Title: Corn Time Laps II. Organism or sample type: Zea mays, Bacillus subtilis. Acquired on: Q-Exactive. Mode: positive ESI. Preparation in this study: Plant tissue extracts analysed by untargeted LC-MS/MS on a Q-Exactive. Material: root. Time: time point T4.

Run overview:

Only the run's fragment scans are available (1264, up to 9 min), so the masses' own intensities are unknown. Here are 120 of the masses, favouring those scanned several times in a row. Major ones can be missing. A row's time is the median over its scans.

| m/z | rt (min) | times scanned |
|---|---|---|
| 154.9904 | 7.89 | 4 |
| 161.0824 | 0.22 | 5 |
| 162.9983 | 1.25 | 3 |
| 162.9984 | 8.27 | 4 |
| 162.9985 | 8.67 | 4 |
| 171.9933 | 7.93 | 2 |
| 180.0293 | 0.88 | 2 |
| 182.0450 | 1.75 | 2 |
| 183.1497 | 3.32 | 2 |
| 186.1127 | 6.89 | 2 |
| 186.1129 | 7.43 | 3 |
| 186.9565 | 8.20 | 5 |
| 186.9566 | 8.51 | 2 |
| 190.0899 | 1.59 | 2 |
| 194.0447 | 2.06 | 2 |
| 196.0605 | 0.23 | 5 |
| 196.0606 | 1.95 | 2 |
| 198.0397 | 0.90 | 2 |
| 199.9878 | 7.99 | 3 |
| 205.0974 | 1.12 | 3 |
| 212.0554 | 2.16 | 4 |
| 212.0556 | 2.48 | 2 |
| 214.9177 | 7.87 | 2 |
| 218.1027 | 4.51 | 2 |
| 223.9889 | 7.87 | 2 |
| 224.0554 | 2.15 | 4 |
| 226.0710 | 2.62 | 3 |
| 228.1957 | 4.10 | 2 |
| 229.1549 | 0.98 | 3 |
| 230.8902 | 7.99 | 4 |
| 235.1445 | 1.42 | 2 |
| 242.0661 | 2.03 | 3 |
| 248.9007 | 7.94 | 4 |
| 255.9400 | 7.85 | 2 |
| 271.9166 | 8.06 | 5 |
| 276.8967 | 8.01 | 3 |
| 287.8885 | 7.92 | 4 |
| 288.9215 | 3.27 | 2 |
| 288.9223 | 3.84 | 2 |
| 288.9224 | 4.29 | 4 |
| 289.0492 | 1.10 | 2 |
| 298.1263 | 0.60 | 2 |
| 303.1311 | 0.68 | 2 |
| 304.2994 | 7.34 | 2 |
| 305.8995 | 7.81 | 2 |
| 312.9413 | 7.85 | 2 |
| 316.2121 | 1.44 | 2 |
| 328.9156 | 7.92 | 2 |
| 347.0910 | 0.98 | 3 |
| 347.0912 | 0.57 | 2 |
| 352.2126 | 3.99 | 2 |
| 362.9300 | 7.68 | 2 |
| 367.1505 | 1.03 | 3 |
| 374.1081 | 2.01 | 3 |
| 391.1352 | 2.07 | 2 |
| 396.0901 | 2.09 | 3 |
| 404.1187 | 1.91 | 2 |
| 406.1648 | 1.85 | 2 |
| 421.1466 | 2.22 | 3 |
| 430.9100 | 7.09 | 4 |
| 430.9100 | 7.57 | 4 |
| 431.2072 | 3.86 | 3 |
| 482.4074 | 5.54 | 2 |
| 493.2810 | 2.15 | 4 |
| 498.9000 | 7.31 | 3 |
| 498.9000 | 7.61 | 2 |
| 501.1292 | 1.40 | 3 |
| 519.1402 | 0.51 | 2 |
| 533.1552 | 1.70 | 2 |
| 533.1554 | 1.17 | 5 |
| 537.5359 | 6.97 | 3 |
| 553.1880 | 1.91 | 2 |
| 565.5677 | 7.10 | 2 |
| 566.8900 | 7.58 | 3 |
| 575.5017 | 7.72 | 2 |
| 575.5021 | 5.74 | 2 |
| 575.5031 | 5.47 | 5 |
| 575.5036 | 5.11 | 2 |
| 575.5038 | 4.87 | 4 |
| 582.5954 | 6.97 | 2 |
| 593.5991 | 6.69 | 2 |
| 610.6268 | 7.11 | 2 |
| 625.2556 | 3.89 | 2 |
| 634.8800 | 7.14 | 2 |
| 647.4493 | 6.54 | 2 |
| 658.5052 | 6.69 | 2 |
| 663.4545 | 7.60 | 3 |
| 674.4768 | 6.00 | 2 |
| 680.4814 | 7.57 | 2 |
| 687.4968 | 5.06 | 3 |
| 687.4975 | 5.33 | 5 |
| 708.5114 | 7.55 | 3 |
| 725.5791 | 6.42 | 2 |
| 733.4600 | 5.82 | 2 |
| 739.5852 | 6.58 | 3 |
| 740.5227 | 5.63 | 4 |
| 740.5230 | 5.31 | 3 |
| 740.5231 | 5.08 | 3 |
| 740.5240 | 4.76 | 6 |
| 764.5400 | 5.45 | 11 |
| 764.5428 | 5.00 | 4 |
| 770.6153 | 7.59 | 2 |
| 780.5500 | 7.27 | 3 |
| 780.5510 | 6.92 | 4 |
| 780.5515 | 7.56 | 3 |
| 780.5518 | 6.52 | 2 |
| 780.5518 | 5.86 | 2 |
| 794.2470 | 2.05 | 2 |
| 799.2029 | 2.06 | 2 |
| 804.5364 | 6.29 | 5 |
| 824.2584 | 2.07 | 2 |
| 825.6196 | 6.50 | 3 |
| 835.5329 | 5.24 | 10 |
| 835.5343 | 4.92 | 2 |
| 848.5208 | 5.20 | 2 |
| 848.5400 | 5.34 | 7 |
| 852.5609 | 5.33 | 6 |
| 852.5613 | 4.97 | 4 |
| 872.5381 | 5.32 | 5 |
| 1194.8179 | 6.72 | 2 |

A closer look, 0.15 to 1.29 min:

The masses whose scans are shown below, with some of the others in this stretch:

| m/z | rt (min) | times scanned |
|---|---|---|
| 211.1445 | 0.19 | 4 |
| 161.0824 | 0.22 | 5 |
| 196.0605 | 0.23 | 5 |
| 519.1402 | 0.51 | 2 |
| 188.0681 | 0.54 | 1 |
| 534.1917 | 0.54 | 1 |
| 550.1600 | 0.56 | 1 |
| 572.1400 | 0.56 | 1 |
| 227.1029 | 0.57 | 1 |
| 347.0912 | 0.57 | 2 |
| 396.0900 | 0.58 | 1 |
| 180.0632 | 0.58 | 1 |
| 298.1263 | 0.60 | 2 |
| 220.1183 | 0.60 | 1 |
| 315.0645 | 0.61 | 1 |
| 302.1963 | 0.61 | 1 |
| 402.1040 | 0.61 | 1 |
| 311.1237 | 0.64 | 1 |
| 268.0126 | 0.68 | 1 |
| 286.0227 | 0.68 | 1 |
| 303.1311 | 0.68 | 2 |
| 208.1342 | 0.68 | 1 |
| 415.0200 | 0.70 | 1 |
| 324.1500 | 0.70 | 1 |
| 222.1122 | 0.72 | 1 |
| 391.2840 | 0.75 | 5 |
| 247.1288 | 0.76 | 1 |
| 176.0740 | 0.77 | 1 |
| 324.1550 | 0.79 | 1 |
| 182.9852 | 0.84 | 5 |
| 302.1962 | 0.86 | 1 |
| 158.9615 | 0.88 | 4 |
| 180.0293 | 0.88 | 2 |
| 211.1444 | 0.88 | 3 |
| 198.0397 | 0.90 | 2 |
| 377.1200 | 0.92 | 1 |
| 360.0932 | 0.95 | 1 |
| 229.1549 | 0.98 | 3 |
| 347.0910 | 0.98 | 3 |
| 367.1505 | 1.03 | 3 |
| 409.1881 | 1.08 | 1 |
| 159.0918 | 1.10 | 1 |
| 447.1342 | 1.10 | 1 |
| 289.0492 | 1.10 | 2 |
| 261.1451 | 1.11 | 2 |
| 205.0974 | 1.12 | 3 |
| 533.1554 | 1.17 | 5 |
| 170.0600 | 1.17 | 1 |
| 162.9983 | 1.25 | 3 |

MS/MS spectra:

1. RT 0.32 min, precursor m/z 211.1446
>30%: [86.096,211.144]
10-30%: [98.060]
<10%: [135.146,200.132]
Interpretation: Likely formula C11H18N2O2 ([M+H]+, ion C11H19N2O2+). (p = 0.86).
Peak assignments:
- 211.144 = precursor
- 98.060 = C5H8NO+ (C6H11NO lost)
- 86.096 = C5H12N+ (C6H7NO2 lost)

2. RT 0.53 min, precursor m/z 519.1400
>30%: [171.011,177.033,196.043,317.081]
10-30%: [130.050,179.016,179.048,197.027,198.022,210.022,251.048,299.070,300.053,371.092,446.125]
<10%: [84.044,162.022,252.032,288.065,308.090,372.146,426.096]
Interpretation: Likely formula C19H26N4O11S ([M+H]+, ion C19H27N4O11S+). (p = 0.81).
Peak assignments:
- 426.096 = C17H20N3O8S+ (C2H7NO3 lost)
- 371.092 = C15H19N2O7S+ (C4H8N2O4 lost)
- 317.081 = C12H17N2O6S+
- 300.053 = C12H14NO6S+
- 299.070 = C12H15N2O5S+
- 210.022 = C9H8NO3S+
- 198.022 = C8H8NO3S+
- 197.027 = C9H9O3S+
- 196.043 = C9H10NO2S+
- 179.016 = C9H7O2S+
- 171.011 = C7H7O3S+
- 162.022 = C5H8NO3S+
- 130.050 = C5H8NO3+
- 84.044 = C4H6NO+

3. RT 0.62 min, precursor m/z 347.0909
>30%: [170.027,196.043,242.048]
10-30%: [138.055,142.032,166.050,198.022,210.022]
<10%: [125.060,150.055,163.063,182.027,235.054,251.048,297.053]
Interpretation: Likely formula C13H18N2O7S ([M+H]+, ion C13H19N2O7S+). (p = 0.86).
Peak assignments:
- 297.053 = C12H13N2O5S+
- 251.048 = C11H11N2O3S+
- 242.048 = C10H12NO4S+ (C3H7NO3 lost)
- 235.054 = C11H11N2O2S+
- 210.022 = C9H8NO3S+ (C4H11NO4 lost)
- 198.022 = C8H8NO3S+ (C5H11NO4 lost)
- 196.043 = C9H10NO2S+ (C4H9NO5 lost)
- 182.027 = C8H8NO2S+ (C5H11NO5 lost)
- 170.027 = C7H8NO2S+ (C6H11NO5 lost)
- 166.050 = C8H8NO3+ (C5H11NO4S lost)
- 150.055 = C8H8NO2+ (C5H11NO5S lost)
- 142.032 = C6H8NOS+
- 138.055 = C7H8NO2+
- 125.060 = C7H9O2+

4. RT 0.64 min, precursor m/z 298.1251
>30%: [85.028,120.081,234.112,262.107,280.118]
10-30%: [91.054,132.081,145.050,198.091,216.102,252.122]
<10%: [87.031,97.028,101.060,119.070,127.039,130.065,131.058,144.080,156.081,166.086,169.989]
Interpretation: By mass alone: 156.081 C11H10N+, 144.080 C10H10N+, 132.081 C9H10N+, 130.065 C9H8N+, 120.081 C8H10N+, 119.070 C5H11O3+, 101.060 C5H9O2+, 91.054 C7H7+, 85.028 C4H5O2+. Often a marker: 120.081 (phenylalanine immonium); isomers are possible.

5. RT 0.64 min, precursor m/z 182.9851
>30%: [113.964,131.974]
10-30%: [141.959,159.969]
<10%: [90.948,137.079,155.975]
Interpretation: Reads as inorganic or metal-containing ion. (p = 0.80)

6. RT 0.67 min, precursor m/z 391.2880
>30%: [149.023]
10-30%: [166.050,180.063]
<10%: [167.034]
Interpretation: Formula candidates: C21H43O4S+ 0.13.

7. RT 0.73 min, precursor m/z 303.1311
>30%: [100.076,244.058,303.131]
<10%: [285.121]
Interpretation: Ion formula probably C14H20N2NaO4+. A better scan would help confirm this. (p = 0.69).
Peak assignments:
- 303.131 = precursor
- 285.121 = C14H18N2NaO3+ (H2O lost)
- 244.058 = C11H11NNaO4+ (C3H9N lost)
- 100.076 = C5H10NO+

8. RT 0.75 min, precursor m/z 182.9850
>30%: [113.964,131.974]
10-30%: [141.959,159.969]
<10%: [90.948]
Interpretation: Reads as inorganic or metal-containing ion. (p = 0.80)

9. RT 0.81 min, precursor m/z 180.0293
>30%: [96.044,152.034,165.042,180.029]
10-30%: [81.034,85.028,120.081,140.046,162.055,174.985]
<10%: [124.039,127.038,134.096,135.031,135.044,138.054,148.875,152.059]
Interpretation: Composition C8H6NO4+; not identified further. A better scan would help confirm this.

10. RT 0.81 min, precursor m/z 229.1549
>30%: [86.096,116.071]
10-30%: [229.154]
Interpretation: [M+H]+ of C11H20N2O3; a weak lead is H-Ile-Pro-OH, CCC(C)C(N)C(=O)N1CCCC1C(=O)O or something close to it. (p = 0.64). Likely class: Carboxylic acids and derivatives.
Candidates for C11H20N2O3 [M+H]+, with the chance of each:
- H-Ile-Pro-OH, CCC(C)C(N)C(=O)N1CCCC1C(=O)O, p=0.37
- Leucylproline, CC(C)CC(N)C(=O)N1CCCC1C(=O)O, p=0.11
- something else, p=0.52
Peak assignments:
- 229.154 = precursor
- 116.071 = C5H10NO2+ (C6H11NO lost)
- 86.096 = C5H12N+ (C6H9NO3 lost)

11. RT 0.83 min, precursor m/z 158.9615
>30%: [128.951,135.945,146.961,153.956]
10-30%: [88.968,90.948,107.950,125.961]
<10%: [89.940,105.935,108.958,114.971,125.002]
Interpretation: Reads as salt cluster ion. (p = 0.80)

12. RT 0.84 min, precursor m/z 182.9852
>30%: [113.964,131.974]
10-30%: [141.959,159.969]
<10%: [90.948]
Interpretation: Reads as inorganic or metal-containing ion. (p = 0.80)

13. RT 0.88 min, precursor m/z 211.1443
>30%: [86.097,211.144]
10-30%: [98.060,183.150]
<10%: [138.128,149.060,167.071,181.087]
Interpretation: [M+H]+ of C11H18N2O2; a weak lead is Cyclo(proline-leucine), CC(C)CC1NC(=O)C2CCCN2C1=O or something close to it. (p = 0.54).
Peak assignments:
- 211.144 = precursor
- 183.150 = C10H19N2O+ (CO lost)
- 138.128 = C9H16N+ (C2H3NO2 lost)
- 98.060 = C5H8NO+ (C6H11NO lost)
- 86.097 = C5H12N+ (C6H7NO2 lost)

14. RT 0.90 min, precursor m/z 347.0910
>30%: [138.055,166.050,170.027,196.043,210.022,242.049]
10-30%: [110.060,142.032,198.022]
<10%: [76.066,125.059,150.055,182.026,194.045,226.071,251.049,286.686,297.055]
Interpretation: Likely formula C13H18N2O7S ([M+H]+, ion C13H19N2O7S+). (p = 0.86).
Peak assignments:
- 297.055 = C12H13N2O5S+
- 251.049 = C11H11N2O3S+
- 242.049 = C10H12NO4S+ (C3H7NO3 lost)
- 226.071 = C10H12NO5+ (C3H7NO2S lost)
- 210.022 = C9H8NO3S+ (C4H11NO4 lost)
- 198.022 = C8H8NO3S+ (C5H11NO4 lost)
- 196.043 = C9H10NO2S+ (C4H9NO5 lost)
- 194.045 = C9H8NO4+ (C4H11NO3S lost)
- 170.027 = C7H8NO2S+ (C6H11NO5 lost)
- 166.050 = C8H8NO3+ (C5H11NO4S lost)
- 150.055 = C8H8NO2+ (C5H11NO5S lost)
- 142.032 = C6H8NOS+
- 138.055 = C7H8NO2+
- 125.059 = C7H9O2+
- 110.060 = C6H8NO+

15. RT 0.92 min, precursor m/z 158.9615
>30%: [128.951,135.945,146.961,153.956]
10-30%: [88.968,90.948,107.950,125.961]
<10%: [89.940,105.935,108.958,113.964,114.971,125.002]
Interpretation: Reads as salt cluster ion. (p = 0.80)

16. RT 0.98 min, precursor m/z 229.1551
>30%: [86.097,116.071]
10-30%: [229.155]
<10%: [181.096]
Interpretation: [M+H]+ of C11H20N2O3; a weak lead is H-Ile-Pro-OH, CCC(C)C(N)C(=O)N1CCCC1C(=O)O or something close to it. (p = 0.53). Likely class: Carboxylic acids and derivatives.
Candidates for C11H20N2O3 [M+H]+, with the chance of each:
- H-Ile-Pro-OH, CCC(C)C(N)C(=O)N1CCCC1C(=O)O, p=0.43
- Leucylproline, CC(C)CC(N)C(=O)N1CCCC1C(=O)O, p=0.20
- something else, p=0.37
Peak assignments:
- 229.155 = precursor
- 181.096 = C9H13N2O2+
- 116.071 = C5H10NO2+ (C6H11NO lost)
- 86.097 = C5H12N+ (C6H9NO3 lost)

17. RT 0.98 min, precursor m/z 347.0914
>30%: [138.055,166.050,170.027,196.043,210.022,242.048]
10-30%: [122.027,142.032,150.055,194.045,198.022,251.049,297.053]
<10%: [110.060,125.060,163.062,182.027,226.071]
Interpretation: Likely formula C13H18N2O7S ([M+H]+, ion C13H19N2O7S+). (p = 0.86).
Peak assignments:
- 297.053 = C12H13N2O5S+
- 251.049 = C11H11N2O3S+
- 242.048 = C10H12NO4S+ (C3H7NO3 lost)
- 226.071 = C10H12NO5+ (C3H7NO2S lost)
- 210.022 = C9H8NO3S+ (C4H11NO4 lost)
- 198.022 = C8H8NO3S+ (C5H11NO4 lost)
- 196.043 = C9H10NO2S+ (C4H9NO5 lost)
- 194.045 = C9H8NO4+ (C4H11NO3S lost)
- 182.027 = C8H8NO2S+ (C5H11NO5 lost)
- 170.027 = C7H8NO2S+ (C6H11NO5 lost)
- 166.050 = C8H8NO3+ (C5H11NO4S lost)
- 150.055 = C8H8NO2+ (C5H11NO5S lost)
- 142.032 = C6H8NOS+
- 138.055 = C7H8NO2+
- 125.060 = C7H9O2+
- 122.027 = C3H8NO2S+
- 110.060 = C6H8NO+

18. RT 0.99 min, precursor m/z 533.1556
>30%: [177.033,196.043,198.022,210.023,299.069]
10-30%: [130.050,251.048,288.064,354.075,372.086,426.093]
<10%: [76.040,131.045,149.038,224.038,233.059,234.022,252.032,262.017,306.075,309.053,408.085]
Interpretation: Likely formula C20H28N4O11S ([M+H]+, ion C20H29N4O11S+). (p = 0.81). Likely class: Carboxylic acids and derivatives.
Peak assignments:
- 408.085 = C17H18N3O7S+
- 372.086 = C14H18N3O7S+ (C6H11NO4 lost)
- 354.075 = C14H16N3O6S+ (C6H13NO5 lost)
- 309.053 = C13H13N2O5S+
- 299.069 = C12H15N2O5S+
- 288.064 = C10H14N3O5S+
- 234.022 = C11H8NO3S+
- 224.038 = C10H10NO3S+
- 210.023 = C9H8NO3S+
- 198.022 = C8H8NO3S+
- 196.043 = C9H10NO2S+
- 131.045 = C4H7N2O3+
- 130.050 = C5H8NO3+
- 76.040 = C2H6NO2+

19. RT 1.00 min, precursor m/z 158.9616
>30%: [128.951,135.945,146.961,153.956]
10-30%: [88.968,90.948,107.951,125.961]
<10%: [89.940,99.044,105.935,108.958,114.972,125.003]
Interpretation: Reads as salt cluster ion. (p = 0.80)

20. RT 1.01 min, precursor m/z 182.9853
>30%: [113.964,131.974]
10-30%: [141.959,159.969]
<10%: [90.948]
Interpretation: Reads as inorganic or metal-containing ion. (p = 0.80)

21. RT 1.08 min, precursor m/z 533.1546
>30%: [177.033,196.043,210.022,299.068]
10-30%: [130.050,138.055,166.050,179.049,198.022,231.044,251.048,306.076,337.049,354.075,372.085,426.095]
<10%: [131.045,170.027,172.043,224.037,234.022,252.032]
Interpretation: Likely formula C20H28N4O11S ([M+H]+, ion C20H29N4O11S+). (p = 0.81). Likely class: Carboxylic acids and derivatives.
Peak assignments:
- 426.095 = C17H20N3O8S+ (C3H9NO3 lost)
- 372.085 = C14H18N3O7S+ (C6H11NO4 lost)
- 354.075 = C14H16N3O6S+ (C6H13NO5 lost)
- 337.049 = C14H13N2O6S+ (C6H16N2O5 lost)
- 299.068 = C12H15N2O5S+
- 210.022 = C9H8NO3S+
- 198.022 = C8H8NO3S+
- 196.043 = C9H10NO2S+
- 172.043 = C7H10NO2S+
- 170.027 = C7H8NO2S+
- 166.050 = C8H8NO3+
- 138.055 = C7H8NO2+
- 131.045 = C4H7N2O3+
- 130.050 = C5H8NO3+

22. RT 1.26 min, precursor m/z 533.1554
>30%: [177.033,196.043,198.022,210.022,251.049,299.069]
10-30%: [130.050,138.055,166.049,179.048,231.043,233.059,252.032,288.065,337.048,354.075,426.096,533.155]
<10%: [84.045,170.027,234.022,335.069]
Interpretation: Likely formula C20H28N4O11S ([M+H]+, ion C20H29N4O11S+). (p = 0.81). Likely class: Carboxylic acids and derivatives.
Peak assignments:
- 533.155 = precursor
- 426.096 = C17H20N3O8S+ (C3H9NO3 lost)
- 354.075 = C14H16N3O6S+ (C6H13NO5 lost)
- 337.048 = C14H13N2O6S+ (C6H16N2O5 lost)
- 335.069 = C15H15N2O5S+ (C5H14N2O6 lost)
- 299.069 = C12H15N2O5S+
- 234.022 = C11H8NO3S+
- 210.022 = C9H8NO3S+
- 198.022 = C8H8NO3S+
- 196.043 = C9H10NO2S+
- 170.027 = C7H8NO2S+
- 166.049 = C8H8NO3+
- 138.055 = C7H8NO2+
- 130.050 = C5H8NO3+
- 84.045 = C4H6NO+

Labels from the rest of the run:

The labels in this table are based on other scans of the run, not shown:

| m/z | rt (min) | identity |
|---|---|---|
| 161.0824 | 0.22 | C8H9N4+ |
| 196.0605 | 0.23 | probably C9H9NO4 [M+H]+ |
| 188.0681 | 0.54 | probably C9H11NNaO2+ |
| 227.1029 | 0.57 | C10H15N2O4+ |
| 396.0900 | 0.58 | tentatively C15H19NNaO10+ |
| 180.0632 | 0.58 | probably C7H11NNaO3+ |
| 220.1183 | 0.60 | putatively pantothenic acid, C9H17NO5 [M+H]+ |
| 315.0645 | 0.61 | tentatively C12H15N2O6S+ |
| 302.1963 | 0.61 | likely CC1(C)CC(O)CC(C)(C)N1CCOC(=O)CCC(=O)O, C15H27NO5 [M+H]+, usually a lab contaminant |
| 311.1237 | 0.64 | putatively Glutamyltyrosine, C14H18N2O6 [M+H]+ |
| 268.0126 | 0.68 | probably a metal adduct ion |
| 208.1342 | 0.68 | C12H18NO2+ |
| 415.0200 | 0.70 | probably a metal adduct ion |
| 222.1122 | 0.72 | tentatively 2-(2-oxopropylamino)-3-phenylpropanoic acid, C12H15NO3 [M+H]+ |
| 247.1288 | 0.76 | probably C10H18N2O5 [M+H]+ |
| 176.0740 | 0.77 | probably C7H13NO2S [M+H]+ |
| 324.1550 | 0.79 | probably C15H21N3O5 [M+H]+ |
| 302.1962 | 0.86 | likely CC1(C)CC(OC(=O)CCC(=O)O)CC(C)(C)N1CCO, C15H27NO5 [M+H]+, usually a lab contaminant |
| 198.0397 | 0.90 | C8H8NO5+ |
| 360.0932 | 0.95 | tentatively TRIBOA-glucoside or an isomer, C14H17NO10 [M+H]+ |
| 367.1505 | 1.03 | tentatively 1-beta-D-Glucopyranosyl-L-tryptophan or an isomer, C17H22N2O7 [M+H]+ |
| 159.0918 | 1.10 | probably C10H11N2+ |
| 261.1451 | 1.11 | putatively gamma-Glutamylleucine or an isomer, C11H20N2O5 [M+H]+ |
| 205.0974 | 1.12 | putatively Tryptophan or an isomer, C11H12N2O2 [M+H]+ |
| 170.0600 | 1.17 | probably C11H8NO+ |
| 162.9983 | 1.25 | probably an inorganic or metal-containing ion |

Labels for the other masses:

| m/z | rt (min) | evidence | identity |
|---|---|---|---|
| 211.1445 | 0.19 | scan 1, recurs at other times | probably C11H18N2O2 [M+H]+ (perhaps background, or a peak's tail) |
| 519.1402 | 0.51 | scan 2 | probably C19H26N4O11S [M+H]+ |
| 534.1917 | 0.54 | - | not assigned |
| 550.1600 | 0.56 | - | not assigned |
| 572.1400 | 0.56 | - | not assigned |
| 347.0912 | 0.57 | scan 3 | probably C13H18N2O7S [M+H]+ |
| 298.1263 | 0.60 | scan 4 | not assigned |
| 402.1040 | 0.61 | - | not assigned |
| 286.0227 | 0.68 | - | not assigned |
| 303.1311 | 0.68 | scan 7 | tentatively C14H20N2NaO4+ |
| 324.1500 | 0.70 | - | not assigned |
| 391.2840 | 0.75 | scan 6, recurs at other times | not assigned (perhaps background, or a peak's tail) |
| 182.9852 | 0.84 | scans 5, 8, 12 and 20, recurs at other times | probably an inorganic or metal-containing ion (perhaps background, or a peak's tail) |
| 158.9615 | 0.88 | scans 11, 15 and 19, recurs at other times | probably a salt cluster ion (perhaps background, or a peak's tail) |
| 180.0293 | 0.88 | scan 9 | probably C8H6NO4+ |
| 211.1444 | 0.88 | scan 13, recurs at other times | tentatively Cyclo(proline-leucine) or an isomer, C11H18N2O2 [M+H]+ (perhaps background, or a peak's tail) |
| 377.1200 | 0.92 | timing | probably [M+NH4]+ of the molecule that gives 360.0932 (tentatively TRIBOA-glucoside or an isomer) |
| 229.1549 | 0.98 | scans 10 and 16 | tentatively H-Ile-Pro-OH or an isomer, C11H20N2O3 [M+H]+ |
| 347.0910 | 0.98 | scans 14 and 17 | probably C13H18N2O7S [M+H]+ |
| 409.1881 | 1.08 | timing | probably [2M+H]+ of the molecule that gives 205.0974 (putatively Tryptophan or an isomer) |
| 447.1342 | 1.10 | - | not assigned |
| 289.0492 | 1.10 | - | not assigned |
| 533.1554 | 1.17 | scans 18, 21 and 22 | probably C20H28N4O11S [M+H]+ |

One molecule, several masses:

- At 0.95 min, 2 masses probably come from one molecule, tentatively TRIBOA-glucoside or an isomer (C14H17NO10): 360.0932 [M+H]+ and 377.1200 [M+NH4]+.
- At 1.12 min, 2 masses probably come from one molecule, putatively Tryptophan or an isomer (C11H12N2O2): 205.0974 [M+H]+ and 409.1881 [2M+H]+.